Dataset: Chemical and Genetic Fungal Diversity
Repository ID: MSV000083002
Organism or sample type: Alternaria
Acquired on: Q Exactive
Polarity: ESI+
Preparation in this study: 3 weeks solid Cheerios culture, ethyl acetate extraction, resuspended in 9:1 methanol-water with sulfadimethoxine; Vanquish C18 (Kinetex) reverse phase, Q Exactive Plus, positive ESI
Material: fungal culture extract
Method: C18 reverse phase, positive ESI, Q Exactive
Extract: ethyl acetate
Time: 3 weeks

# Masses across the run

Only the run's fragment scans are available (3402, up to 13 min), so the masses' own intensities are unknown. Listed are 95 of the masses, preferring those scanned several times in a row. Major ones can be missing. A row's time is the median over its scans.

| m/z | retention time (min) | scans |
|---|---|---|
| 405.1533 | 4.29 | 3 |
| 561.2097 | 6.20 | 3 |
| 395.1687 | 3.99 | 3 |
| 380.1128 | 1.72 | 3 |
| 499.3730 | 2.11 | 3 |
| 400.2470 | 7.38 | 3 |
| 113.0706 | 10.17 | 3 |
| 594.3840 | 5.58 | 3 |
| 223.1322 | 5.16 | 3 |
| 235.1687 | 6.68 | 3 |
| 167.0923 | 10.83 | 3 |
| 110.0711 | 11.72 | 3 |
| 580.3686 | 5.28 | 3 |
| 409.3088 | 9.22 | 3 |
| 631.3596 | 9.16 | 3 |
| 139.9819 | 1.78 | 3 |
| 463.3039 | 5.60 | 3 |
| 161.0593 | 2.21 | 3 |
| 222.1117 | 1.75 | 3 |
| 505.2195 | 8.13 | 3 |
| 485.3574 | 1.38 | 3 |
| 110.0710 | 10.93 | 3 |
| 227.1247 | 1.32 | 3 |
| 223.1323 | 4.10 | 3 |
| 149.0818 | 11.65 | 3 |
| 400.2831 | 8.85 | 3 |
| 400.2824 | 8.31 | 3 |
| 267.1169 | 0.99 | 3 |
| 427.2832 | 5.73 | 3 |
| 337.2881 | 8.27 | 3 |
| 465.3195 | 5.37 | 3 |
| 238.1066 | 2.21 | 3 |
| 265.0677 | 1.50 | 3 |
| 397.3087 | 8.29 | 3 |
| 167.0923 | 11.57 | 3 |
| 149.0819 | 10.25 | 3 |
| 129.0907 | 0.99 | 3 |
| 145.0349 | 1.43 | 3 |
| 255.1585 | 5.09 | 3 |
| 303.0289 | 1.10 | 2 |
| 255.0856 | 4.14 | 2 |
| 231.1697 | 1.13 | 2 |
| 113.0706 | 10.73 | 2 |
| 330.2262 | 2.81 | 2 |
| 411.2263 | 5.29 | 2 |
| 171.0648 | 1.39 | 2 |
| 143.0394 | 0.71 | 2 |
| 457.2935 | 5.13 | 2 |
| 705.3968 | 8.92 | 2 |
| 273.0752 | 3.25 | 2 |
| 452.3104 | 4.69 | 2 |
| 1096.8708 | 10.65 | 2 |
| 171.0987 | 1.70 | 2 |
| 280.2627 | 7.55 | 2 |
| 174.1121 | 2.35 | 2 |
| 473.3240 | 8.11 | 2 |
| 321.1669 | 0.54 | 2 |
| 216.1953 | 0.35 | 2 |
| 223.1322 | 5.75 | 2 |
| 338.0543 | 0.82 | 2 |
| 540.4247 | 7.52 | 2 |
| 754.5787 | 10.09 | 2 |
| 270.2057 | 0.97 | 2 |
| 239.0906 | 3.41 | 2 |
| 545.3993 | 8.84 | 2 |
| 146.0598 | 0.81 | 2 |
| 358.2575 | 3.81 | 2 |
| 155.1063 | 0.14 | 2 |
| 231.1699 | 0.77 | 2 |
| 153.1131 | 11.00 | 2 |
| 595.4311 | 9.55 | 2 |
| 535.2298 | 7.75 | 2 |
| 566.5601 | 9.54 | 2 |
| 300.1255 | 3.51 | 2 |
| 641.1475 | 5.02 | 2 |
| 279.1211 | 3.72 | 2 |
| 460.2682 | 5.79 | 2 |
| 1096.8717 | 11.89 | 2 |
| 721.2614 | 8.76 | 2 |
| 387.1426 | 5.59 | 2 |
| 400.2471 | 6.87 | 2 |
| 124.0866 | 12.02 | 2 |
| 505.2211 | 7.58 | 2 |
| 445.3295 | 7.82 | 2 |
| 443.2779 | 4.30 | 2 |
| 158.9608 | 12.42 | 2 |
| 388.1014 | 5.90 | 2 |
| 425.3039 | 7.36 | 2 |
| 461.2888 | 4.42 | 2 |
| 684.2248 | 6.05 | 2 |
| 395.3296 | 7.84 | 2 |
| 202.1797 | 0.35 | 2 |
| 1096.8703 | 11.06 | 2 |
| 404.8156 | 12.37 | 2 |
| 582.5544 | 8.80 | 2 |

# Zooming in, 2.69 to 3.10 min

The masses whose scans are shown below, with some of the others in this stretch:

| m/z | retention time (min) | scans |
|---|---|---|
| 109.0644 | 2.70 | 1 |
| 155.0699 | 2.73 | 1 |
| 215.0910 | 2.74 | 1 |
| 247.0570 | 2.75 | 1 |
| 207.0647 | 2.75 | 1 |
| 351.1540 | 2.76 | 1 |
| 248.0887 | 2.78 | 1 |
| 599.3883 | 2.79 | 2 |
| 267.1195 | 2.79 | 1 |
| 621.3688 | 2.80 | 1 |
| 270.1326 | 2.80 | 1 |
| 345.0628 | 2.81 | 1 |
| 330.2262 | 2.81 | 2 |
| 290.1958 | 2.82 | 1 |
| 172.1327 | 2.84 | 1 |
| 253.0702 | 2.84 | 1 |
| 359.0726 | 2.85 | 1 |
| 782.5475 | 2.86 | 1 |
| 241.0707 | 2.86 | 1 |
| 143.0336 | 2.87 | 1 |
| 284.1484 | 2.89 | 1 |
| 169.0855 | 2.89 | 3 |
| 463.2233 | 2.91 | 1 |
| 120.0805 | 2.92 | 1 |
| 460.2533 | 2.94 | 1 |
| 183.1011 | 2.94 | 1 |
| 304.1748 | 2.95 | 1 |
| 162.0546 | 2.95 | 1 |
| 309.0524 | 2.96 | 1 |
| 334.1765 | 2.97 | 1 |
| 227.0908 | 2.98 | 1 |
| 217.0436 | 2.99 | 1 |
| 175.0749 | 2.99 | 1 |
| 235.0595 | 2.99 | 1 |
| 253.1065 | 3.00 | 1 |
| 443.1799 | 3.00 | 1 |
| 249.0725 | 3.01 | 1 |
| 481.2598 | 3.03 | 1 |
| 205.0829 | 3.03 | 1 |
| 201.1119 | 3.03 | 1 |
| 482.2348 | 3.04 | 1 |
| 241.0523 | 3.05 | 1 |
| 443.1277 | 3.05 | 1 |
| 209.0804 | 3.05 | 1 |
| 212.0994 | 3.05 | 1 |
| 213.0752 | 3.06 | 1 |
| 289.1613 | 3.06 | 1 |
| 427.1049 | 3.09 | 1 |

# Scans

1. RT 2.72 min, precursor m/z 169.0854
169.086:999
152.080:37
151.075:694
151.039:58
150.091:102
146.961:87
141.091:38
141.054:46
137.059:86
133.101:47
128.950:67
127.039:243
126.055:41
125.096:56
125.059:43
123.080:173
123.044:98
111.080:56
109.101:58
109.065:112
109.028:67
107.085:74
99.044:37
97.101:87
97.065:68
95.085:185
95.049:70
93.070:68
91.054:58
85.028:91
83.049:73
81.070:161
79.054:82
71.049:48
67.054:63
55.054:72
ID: Likely formula C9H12O3 ([M+H]+, ion C9H13O3+). Confidence 0.94.
Possible structures for C9H12O3 [M+H]+ (probability):
5-acetyl-2,6-dimethyl-2,3-dihydropyran-4-one, CC(=O)C1=C(C)OC(C)CC1=O 0.21
2-acetyl-3-hydroxy-5-methylcyclohex-2-en-1-one, CC(=O)C1=C(O)CC(C)CC1=O 0.12
none of these 0.67
Assigned peaks:
169.086: precursor
151.075: C9H11O2+ (H2O lost)
141.091: C8H13O2+ (CO lost)
141.054: C7H9O3+ (C2H4 lost)
137.059: C8H9O2+ (CH4O lost)
127.039: C6H7O3+ (C3H6 lost)
125.096: C8H13O+ (CO2 lost)
125.059: C7H9O2+ (C2H4O lost)
123.080: C8H11O+ (CH2O2 lost)
123.044: C7H7O2+ (C2H6O lost)
111.080: C7H11O+ (C2H2O2 lost)
109.065: C7H9O+ (C2H4O2 lost)
109.028: C6H5O2+ (C3H8O lost)
107.085: C8H11+ (CH2O3 lost)
99.044: C5H7O2+ (C4H6O lost)
97.101: C7H13+ (C2O3 lost)
97.065: C6H9O+ (C3H4O2 lost)
95.085: C7H11+ (C2H2O3 lost)
95.049: C6H7O+ (C3H6O2 lost)
93.070: C7H9+ (C2H4O3 lost)
91.054: C7H7+ (C2H6O3 lost)
85.028: C4H5O2+ (C5H8O lost)
83.049: C5H7O+ (C4H6O2 lost)
81.070: C6H9+ (C3H4O3 lost)
79.054: C6H7+ (C3H6O3 lost)
71.049: C4H7O+ (C5H6O2 lost)
67.054: C5H7+ (C4H6O3 lost)
55.054: C4H7+ (C5H6O3 lost)

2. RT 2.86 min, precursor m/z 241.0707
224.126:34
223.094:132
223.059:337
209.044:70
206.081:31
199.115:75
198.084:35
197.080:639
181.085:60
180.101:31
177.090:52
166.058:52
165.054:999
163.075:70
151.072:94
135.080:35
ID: Likely formula C11H12O6 ([M+H]+, ion C11H13O6+). Confidence 0.75.
Assigned peaks:
223.059: C11H11O5+ (H2O lost)
209.044: C10H9O5+ (CH4O lost)
197.080: C10H13O4+ (CO2 lost)
165.054: C9H9O3+ (C2H4O3 lost)
163.075: C10H11O2+ (CH2O4 lost)

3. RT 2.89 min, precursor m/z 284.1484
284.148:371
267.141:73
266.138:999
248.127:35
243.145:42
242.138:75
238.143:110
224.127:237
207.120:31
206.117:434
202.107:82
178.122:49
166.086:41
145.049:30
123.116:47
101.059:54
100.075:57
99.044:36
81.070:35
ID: Composition C14H22NO5+; not identified further. Confidence 0.99.
Assigned peaks:
284.148: precursor
266.138: C14H20NO4+ (H2O lost)
242.138: C12H20NO4+ (C2H2O lost)
238.143: C13H20NO3+ (CH2O2 lost)
224.127: C12H18NO3+ (C2H4O2 lost)
206.117: C12H16NO2+ (C2H6O3 lost)
202.107: C9H16NO4+ (C5H6O lost)
178.122: C11H16NO+ (C3H6O4 lost)
166.086: C9H12NO2+ (C5H10O3 lost)
123.116: C9H15+ (C5H7NO5 lost)
101.059: C5H9O2+ (C9H13NO3 lost)
100.075: C5H10NO+ (C9H12O4 lost)

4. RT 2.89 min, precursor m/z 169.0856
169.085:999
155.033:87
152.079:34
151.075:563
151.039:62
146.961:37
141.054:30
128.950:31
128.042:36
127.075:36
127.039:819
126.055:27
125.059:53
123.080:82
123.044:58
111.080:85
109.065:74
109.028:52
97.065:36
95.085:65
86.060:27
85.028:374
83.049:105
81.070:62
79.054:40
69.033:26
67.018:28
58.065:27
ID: Likely formula C9H12O3 ([M+H]+, ion C9H13O3+). Confidence 0.96.
Possible structures for C9H12O3 [M+H]+ (probability):
5-acetyl-2,6-dimethyl-2,3-dihydropyran-4-one, CC(=O)C1=C(C)OC(C)CC1=O 0.21
2-acetyl-3-hydroxy-5-methylcyclohex-2-en-1-one, CC(=O)C1=C(O)CC(C)CC1=O 0.12
none of these 0.67
Assigned peaks:
169.085: precursor
151.075: C9H11O2+ (H2O lost)
127.075: C7H11O2+ (C2H2O lost)
127.039: C6H7O3+ (C3H6 lost)
125.059: C7H9O2+ (C2H4O lost)
123.080: C8H11O+ (CH2O2 lost)
123.044: C7H7O2+ (C2H6O lost)
111.080: C7H11O+ (C2H2O2 lost)
109.065: C7H9O+ (C2H4O2 lost)
109.028: C6H5O2+ (C3H8O lost)
97.065: C6H9O+ (C3H4O2 lost)
95.085: C7H11+ (C2H2O3 lost)
85.028: C4H5O2+ (C5H8O lost)
83.049: C5H7O+ (C4H6O2 lost)
81.070: C6H9+ (C3H4O3 lost)
79.054: C6H7+ (C3H6O3 lost)

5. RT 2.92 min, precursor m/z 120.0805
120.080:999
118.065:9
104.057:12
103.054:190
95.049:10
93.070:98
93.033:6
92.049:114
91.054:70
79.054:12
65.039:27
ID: Composition C8H10N+; not identified further. May be an in-source fragment. Confidence 1.00.
Assigned peaks:
120.080: precursor
103.054: C8H7+ (NH3 lost)
93.070: C7H9+ (HCN lost)
92.049: C6H6N+ (C2H4 lost)
91.054: C7H7+ (CH3N lost)
79.054: C6H7+ (C2H3N lost)
65.039: C5H5+ (C3H5N lost)

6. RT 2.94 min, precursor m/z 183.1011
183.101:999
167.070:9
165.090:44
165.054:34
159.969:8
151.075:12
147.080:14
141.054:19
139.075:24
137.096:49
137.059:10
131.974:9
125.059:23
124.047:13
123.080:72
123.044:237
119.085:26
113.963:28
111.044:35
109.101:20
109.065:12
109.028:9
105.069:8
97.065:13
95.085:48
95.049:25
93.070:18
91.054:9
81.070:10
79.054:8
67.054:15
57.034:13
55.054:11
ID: Composition C10H15O3+; not identified further. Confidence 1.00.
Assigned peaks:
183.101: precursor
165.090: C10H13O2+ (H2O lost)
151.075: C9H11O2+ (CH4O lost)
147.080: C10H11O+ (2 H2O lost)
141.054: C7H9O3+ (C3H6 lost)
139.075: C8H11O2+ (C2H4O lost)
137.096: C9H13O+ (CH2O2 lost)
137.059: C8H9O2+ (C2H6O lost)
125.059: C7H9O2+ (C3H6O lost)
123.080: C8H11O+ (C2H4O2 lost)
123.044: C7H7O2+ (C3H8O lost)
119.085: C9H11+ (CH2O2 + H2O lost)
111.044: C6H7O2+ (C4H8O lost)
109.101: C8H13+ (C2H2O3 lost)
109.065: C7H9O+ (C3H6O2 lost)
97.065: C6H9O+ (C4H6O2 lost)
95.085: C7H11+ (C3H4O3 lost)
95.049: C6H7O+ (C4H8O2 lost)
93.070: C7H9+ (C3H6O3 lost)
81.070: C6H9+ (C4H6O3 lost)
67.054: C5H7+ (C5H8O3 lost)
57.034: C3H5O+ (C7H10O2 lost)
55.054: C4H7+ (C6H8O3 lost)

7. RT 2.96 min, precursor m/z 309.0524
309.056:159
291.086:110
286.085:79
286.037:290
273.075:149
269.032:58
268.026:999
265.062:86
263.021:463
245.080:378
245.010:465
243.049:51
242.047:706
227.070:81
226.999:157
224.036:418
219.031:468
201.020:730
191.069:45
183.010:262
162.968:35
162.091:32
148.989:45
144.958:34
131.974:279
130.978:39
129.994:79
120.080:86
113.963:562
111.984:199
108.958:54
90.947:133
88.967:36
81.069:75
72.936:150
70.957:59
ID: Likely iron adduct ion: FeC12H17N2O4+. Confidence 0.84.

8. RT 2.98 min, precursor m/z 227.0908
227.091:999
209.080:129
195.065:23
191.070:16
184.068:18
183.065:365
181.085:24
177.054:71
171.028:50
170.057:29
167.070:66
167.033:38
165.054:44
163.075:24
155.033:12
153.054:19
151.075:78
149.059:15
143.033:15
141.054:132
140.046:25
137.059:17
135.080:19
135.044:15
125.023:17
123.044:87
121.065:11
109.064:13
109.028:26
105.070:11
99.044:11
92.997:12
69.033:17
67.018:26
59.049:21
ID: Likely formula C11H14O5 ([M+H]+, ion C11H15O5+). Confidence 0.97.
Possible structures for C11H14O5 [M+H]+ (probability):
pyrenocine B, COc1cc(=O)oc(C)c1C(=O)CC(C)O 0.15
Isochlamydosporol, COc1cc(=O)oc2c1C(O)OC(C)C2C 0.09
none of these 0.76
Assigned peaks:
227.091: precursor
209.080: C11H13O4+ (H2O lost)
195.065: C10H11O4+ (CH4O lost)
191.070: C11H11O3+ (2 H2O lost)
183.065: C9H11O4+ (C2H4O lost)
181.085: C10H13O3+ (CH2O2 lost)
177.054: C10H9O3+
171.028: C7H7O5+ (C4H8 lost)
167.070: C9H11O3+ (C2H4O2 lost)
167.033: C8H7O4+ (C3H8O lost)
165.054: C9H9O3+ (C2H6O2 lost)
163.075: C10H11O2+ (CH2O2 + H2O lost)
153.054: C8H9O3+ (C3H6O2 lost)
151.075: C9H11O2+ (C2H4O3 lost)
149.059: C9H9O2+ (C2H6O3 lost)
143.033: C6H7O4+ (C5H8O lost)
141.054: C7H9O3+ (C4H6O2 lost)
137.059: C8H9O2+ (C3H6O3 lost)
135.080: C9H11O+ (C2H4O4 lost)
125.023: C6H5O3+ (C5H10O2 lost)
123.044: C7H7O2+ (C4H8O3 lost)
109.028: C6H5O2+ (C5H10O3 lost)
69.033: C4H5O+ (C7H10O4 lost)
67.018: C4H3O+ (C7H12O4 lost)
59.049: C3H7O+ (C8H8O4 lost)

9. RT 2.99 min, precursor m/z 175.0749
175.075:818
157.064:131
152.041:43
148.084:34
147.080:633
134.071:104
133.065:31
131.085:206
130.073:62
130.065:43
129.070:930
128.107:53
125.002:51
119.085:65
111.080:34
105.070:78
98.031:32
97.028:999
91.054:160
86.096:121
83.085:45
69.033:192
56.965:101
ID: The ion is best explained as C11H11O2+.
Assigned peaks:
175.075: precursor
157.064: C11H9O+ (H2O lost)
147.080: C10H11O+ (CO lost)
131.085: C10H11+ (CO2 lost)
129.070: C10H9+ (CH2O2 lost)
119.085: C9H11+ (C2O2 lost)
105.070: C8H9+ (C3H2O2 lost)
97.028: C5H5O2+ (C6H6 lost)
91.054: C7H7+ (C4H4O2 lost)
69.033: C4H5O+ (C7H6O lost)

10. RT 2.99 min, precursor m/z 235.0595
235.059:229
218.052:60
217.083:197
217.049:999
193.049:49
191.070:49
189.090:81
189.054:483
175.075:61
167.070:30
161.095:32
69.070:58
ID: Composition C12H11O5+; not identified further. May be an in-source fragment. Confidence 1.00.
Assigned peaks:
235.059: precursor
217.049: C12H9O4+ (H2O lost)
193.049: C10H9O4+ (C2H2O lost)
191.070: C11H11O3+ (CO2 lost)
189.054: C11H9O3+ (CH2O2 lost)

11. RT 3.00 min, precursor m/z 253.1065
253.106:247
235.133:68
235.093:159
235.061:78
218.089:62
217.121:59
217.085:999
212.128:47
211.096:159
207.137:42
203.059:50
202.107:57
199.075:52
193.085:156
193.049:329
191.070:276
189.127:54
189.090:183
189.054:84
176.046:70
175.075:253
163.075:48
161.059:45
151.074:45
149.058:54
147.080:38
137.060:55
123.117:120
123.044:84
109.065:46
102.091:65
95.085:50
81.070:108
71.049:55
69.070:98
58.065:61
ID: Likely formula C13H16O5 ([M+H]+, ion C13H17O5+). Confidence 0.96.
Possible structures for C13H16O5 [M+H]+ (probability):
CC(O)CC1(O)CC(=O)c2c(O)cc(O)cc2C1 (in silico) 0.15
none of these 0.85
Assigned peaks:
253.106: precursor
217.085: C13H13O3+ (2 H2O lost)
211.096: C11H15O4+ (C2H2O lost)
199.075: C13H11O2+ (3 H2O lost)
193.085: C11H13O3+ (C2H4O2 lost)
193.049: C10H9O4+ (C3H8O lost)
191.070: C11H11O3+ (C2H6O2 lost)
189.090: C12H13O2+ (CH2O2 + H2O lost)
189.054: C11H9O3+
175.075: C11H11O2+ (C2H6O3 lost)
163.075: C10H11O2+ (C3H6O3 lost)
161.059: C10H9O2+ (C3H8O3 lost)
151.074: C9H11O2+ (C4H6O3 lost)
137.060: C8H9O2+ (C5H8O3 lost)
123.117: C9H15+ (C4H2O5 lost)
123.044: C7H7O2+ (C6H10O3 lost)
109.065: C7H9O+ (C6H8O4 lost)
95.085: C7H11+ (C6H6O5 lost)
81.070: C6H9+ (C7H8O5 lost)
71.049: C4H7O+ (C9H10O4 lost)
69.070: C5H9+ (C8H8O5 lost)

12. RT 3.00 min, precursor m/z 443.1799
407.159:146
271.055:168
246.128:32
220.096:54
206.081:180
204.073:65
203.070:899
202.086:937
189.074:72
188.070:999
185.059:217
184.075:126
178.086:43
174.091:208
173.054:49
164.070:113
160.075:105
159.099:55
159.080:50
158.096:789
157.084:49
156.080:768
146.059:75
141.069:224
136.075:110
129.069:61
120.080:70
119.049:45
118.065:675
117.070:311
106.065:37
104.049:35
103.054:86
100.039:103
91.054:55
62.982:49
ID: Likely formula C23H26N2O7 ([M+H]+, ion C23H27N2O7+). Confidence 0.95.
Assigned peaks:
407.159: C23H23N2O5+ (2 H2O lost)
271.055: C10H11N2O7+ (C13H16 lost)
220.096: C12H14NO3+
206.081: C11H12NO3+
203.070: C12H11O3+
202.086: C12H12NO2+
188.070: C11H10NO2+
185.059: C12H9O2+
184.075: C12H10NO+
178.086: C10H12NO2+
174.091: C11H12NO+
173.054: C6H9N2O4+
164.070: C9H10NO2+
160.075: C10H10NO+
159.080: C11H11O+
158.096: C11H12N+
156.080: C11H10N+
146.059: C9H8NO+
141.069: C11H9+
136.075: C8H10NO+
129.069: C10H9+
120.080: C8H10N+
119.049: C8H7O+
118.065: C8H8N+
117.070: C9H9+
103.054: C8H7+
100.039: C4H6NO2+
91.054: C7H7+

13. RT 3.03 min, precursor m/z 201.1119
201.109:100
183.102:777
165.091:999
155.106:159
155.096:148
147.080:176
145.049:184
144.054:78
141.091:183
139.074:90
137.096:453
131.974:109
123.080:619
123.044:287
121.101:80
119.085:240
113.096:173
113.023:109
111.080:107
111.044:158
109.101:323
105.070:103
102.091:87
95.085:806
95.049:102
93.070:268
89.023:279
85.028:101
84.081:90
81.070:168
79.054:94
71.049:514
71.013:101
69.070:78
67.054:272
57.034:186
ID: Composition C10H17O4+; not identified further. Confidence 0.99.
Assigned peaks:
183.102: C10H15O3+ (H2O lost)
165.091: C10H13O2+ (2 H2O lost)
155.106: C9H15O2+ (CH2O2 lost)
147.080: C10H11O+ (3 H2O lost)
145.049: C6H9O4+ (C4H8 lost)
141.091: C8H13O2+ (C2H4O2 lost)
139.074: C8H11O2+ (C2H6O2 lost)
137.096: C9H13O+ (CH2O2 + H2O lost)
123.080: C8H11O+ (C2H6O3 lost)
123.044: C7H7O2+
121.101: C9H13+ (CH4O4 lost)
119.085: C9H11+
113.096: C7H13O+ (C3H4O3 lost)
113.023: C5H5O3+ (C5H12O lost)
111.080: C7H11O+ (C3H6O3 lost)
111.044: C6H7O2+ (C4H10O2 lost)
109.101: C8H13+ (C2H4O4 lost)
105.070: C8H9+
95.085: C7H11+ (C3H6O4 lost)
95.049: C6H7O+ (C4H10O3 lost)
93.070: C7H9+ (C3H8O4 lost)
89.023: C3H5O3+ (C7H12O lost)
85.028: C4H5O2+ (C6H12O2 lost)
81.070: C6H9+ (C4H8O4 lost)
79.054: C6H7+ (C4H10O4 lost)
71.049: C4H7O+ (C6H10O3 lost)
71.013: C3H3O2+ (C7H14O2 lost)
69.070: C5H9+ (C5H8O4 lost)
67.054: C5H7+ (C5H10O4 lost)
57.034: C3H5O+ (C7H12O3 lost)

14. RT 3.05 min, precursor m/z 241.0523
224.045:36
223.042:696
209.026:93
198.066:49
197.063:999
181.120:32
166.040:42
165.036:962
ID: Ion formula probably C11H13O4S+. Confidence 0.68.
Assigned peaks:
223.042: C11H11O3S+ (H2O lost)
209.026: C10H9O3S+ (CH4O lost)
197.063: C10H13O2S+ (CO2 lost)
165.036: C9H9OS+ (C2H4O3 lost)

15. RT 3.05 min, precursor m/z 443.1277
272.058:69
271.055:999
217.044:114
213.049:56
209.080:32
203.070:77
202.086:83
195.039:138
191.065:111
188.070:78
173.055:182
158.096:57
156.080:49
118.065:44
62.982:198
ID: Formula candidates: C18H23N2O11+, score 0.37. Small ions: 173.055 C6H9N2O4+, 158.096 C11H12N+.

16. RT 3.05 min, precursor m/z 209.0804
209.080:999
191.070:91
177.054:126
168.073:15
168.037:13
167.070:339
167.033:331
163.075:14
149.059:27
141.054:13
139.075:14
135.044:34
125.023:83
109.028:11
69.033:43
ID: Composition C11H13O4+; not identified further. Confidence 1.00.
Assigned peaks:
209.080: precursor
191.070: C11H11O3+ (H2O lost)
177.054: C10H9O3+ (CH4O lost)
167.070: C9H11O3+ (C2H2O lost)
167.033: C8H7O4+ (C3H6 lost)
163.075: C10H11O2+ (CH2O2 lost)
149.059: C9H9O2+ (C2H4O2 lost)
139.075: C8H11O2+ (C3H2O2 lost)
135.044: C8H7O2+ (C3H6O2 lost)
125.023: C6H5O3+ (C5H8O lost)
69.033: C4H5O+ (C7H8O3 lost)

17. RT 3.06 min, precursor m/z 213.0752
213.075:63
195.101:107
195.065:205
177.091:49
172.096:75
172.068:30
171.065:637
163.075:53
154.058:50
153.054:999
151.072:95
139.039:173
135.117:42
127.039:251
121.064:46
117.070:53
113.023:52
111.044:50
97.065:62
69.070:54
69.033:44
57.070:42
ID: Likely formula C10H12O5 ([M+H]+, ion C10H13O5+). Confidence 0.87.
Possible structures for C10H12O5 [M+H]+ (probability):
Asperlin, CC(=O)OC1C=CC(=O)OC1C1OC1C 0.36
(5-oxo-4,10-dioxatricyclo[5.2.1.02,6]decan-8-yl) acetate, CC(=O)OC1CC2OC1C1C(=O)OCC21 0.04
CC(=O)OC1CC2OC(=O)CC2C1C=O 0.03
none of these 0.57
Assigned peaks:
213.075: precursor
195.065: C10H11O4+ (H2O lost)
171.065: C8H11O4+ (C2H2O lost)
153.054: C8H9O3+ (C2H4O2 lost)
139.039: C7H7O3+ (C3H6O2 lost)
127.039: C6H7O3+ (C4H6O2 lost)
121.064: C8H9O+ (C2H4O4 lost)
117.070: C9H9+ (CH4O5 lost)
113.023: C5H5O3+ (C5H8O2 lost)
111.044: C6H7O2+ (C4H6O3 lost)
97.065: C6H9O+ (C4H4O4 lost)
69.070: C5H9+ (C5H4O5 lost)
69.033: C4H5O+ (C6H8O4 lost)
57.070: C4H9+ (C6H4O5 lost)

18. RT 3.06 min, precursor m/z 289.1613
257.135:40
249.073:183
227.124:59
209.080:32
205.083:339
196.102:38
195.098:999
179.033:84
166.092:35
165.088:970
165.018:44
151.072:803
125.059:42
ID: Likely formula C10H20N6O4 ([M+H]+, ion C10H21N6O4+). Confidence 0.93. Class: Organooxygen compounds.
Possible structures for C10H20N6O4 [M+H]+ (probability):
COCN(CO)c1nc(N)nc(N(COC)COC)n1 0.50
COCNc1nc(NCOC)nc(N(CO)COC)n1 0.13
none of these 0.37
Assigned peaks:
227.124: C8H15N6O2+ (C2H6O2 lost)
205.083: C8H9N6O+
195.098: C7H11N6O+

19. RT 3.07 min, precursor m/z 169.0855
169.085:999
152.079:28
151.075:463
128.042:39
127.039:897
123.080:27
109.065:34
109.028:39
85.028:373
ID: Likely formula C9H12O3 ([M+H]+, ion C9H13O3+). Confidence 0.96.
Possible structures for C9H12O3 [M+H]+ (probability):
5-acetyl-2,6-dimethyl-2,3-dihydropyran-4-one, CC(=O)C1=C(C)OC(C)CC1=O 0.21
2-acetyl-3-hydroxy-5-methylcyclohex-2-en-1-one, CC(=O)C1=C(O)CC(C)CC1=O 0.12
none of these 0.67
Assigned peaks:
169.085: precursor
151.075: C9H11O2+ (H2O lost)
127.039: C6H7O3+ (C3H6 lost)
109.028: C6H5O2+ (C3H8O lost)
85.028: C4H5O2+ (C5H8O lost)

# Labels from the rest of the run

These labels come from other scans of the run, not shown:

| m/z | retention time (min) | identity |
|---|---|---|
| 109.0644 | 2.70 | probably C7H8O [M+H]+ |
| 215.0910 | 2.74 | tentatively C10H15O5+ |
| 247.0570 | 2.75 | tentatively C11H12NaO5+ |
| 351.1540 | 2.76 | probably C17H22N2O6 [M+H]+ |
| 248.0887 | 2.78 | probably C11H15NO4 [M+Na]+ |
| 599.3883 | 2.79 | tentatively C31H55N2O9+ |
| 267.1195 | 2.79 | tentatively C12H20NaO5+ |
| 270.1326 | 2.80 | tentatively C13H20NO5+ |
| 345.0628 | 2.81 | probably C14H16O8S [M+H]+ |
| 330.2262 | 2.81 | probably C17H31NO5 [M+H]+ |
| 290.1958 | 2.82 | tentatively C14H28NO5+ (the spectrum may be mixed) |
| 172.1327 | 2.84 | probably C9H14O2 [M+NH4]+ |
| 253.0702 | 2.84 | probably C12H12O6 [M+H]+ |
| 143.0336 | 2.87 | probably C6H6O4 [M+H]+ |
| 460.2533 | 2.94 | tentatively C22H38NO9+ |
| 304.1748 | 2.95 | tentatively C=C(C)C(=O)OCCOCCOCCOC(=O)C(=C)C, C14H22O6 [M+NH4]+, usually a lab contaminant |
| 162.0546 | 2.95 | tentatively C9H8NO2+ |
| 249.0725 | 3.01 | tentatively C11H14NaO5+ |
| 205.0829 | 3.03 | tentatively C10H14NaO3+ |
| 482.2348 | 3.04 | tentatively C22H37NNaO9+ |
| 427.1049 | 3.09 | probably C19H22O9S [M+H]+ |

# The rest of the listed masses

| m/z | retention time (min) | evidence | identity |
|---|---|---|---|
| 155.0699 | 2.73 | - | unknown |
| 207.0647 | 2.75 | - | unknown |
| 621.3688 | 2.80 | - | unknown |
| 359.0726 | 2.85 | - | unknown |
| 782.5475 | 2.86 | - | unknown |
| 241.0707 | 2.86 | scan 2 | probably C11H12O6 [M+H]+ |
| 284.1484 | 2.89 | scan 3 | C14H22NO5+ |
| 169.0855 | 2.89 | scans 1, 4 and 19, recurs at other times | probably C9H12O3 [M+H]+ (perhaps background, or a peak's tail) |
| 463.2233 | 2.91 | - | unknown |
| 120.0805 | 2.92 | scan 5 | C8H10N+ |
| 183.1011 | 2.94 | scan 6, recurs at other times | C10H15O3+ (perhaps background, or a peak's tail) |
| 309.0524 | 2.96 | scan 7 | probably an iron adduct ion |
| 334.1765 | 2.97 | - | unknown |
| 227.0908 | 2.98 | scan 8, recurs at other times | probably C11H14O5 [M+H]+ (perhaps background, or a peak's tail) |
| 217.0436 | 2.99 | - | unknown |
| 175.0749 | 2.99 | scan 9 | C11H11O2+ |
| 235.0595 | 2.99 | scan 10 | C12H11O5+ |
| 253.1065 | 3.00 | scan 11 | probably C13H16O5 [M+H]+ |
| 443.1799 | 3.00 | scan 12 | probably C23H26N2O7 [M+H]+ |
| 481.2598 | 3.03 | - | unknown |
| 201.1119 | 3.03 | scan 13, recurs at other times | C10H17O4+ (perhaps background, or a peak's tail) |
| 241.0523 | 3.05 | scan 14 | tentatively C11H13O4S+ |
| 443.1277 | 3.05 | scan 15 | unknown |
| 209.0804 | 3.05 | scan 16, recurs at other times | C11H13O4+ (perhaps background, or a peak's tail) |
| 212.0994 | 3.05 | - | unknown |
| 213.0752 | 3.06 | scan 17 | probably C10H12O5 [M+H]+ |
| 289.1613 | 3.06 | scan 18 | probably C10H20N6O4 [M+H]+ |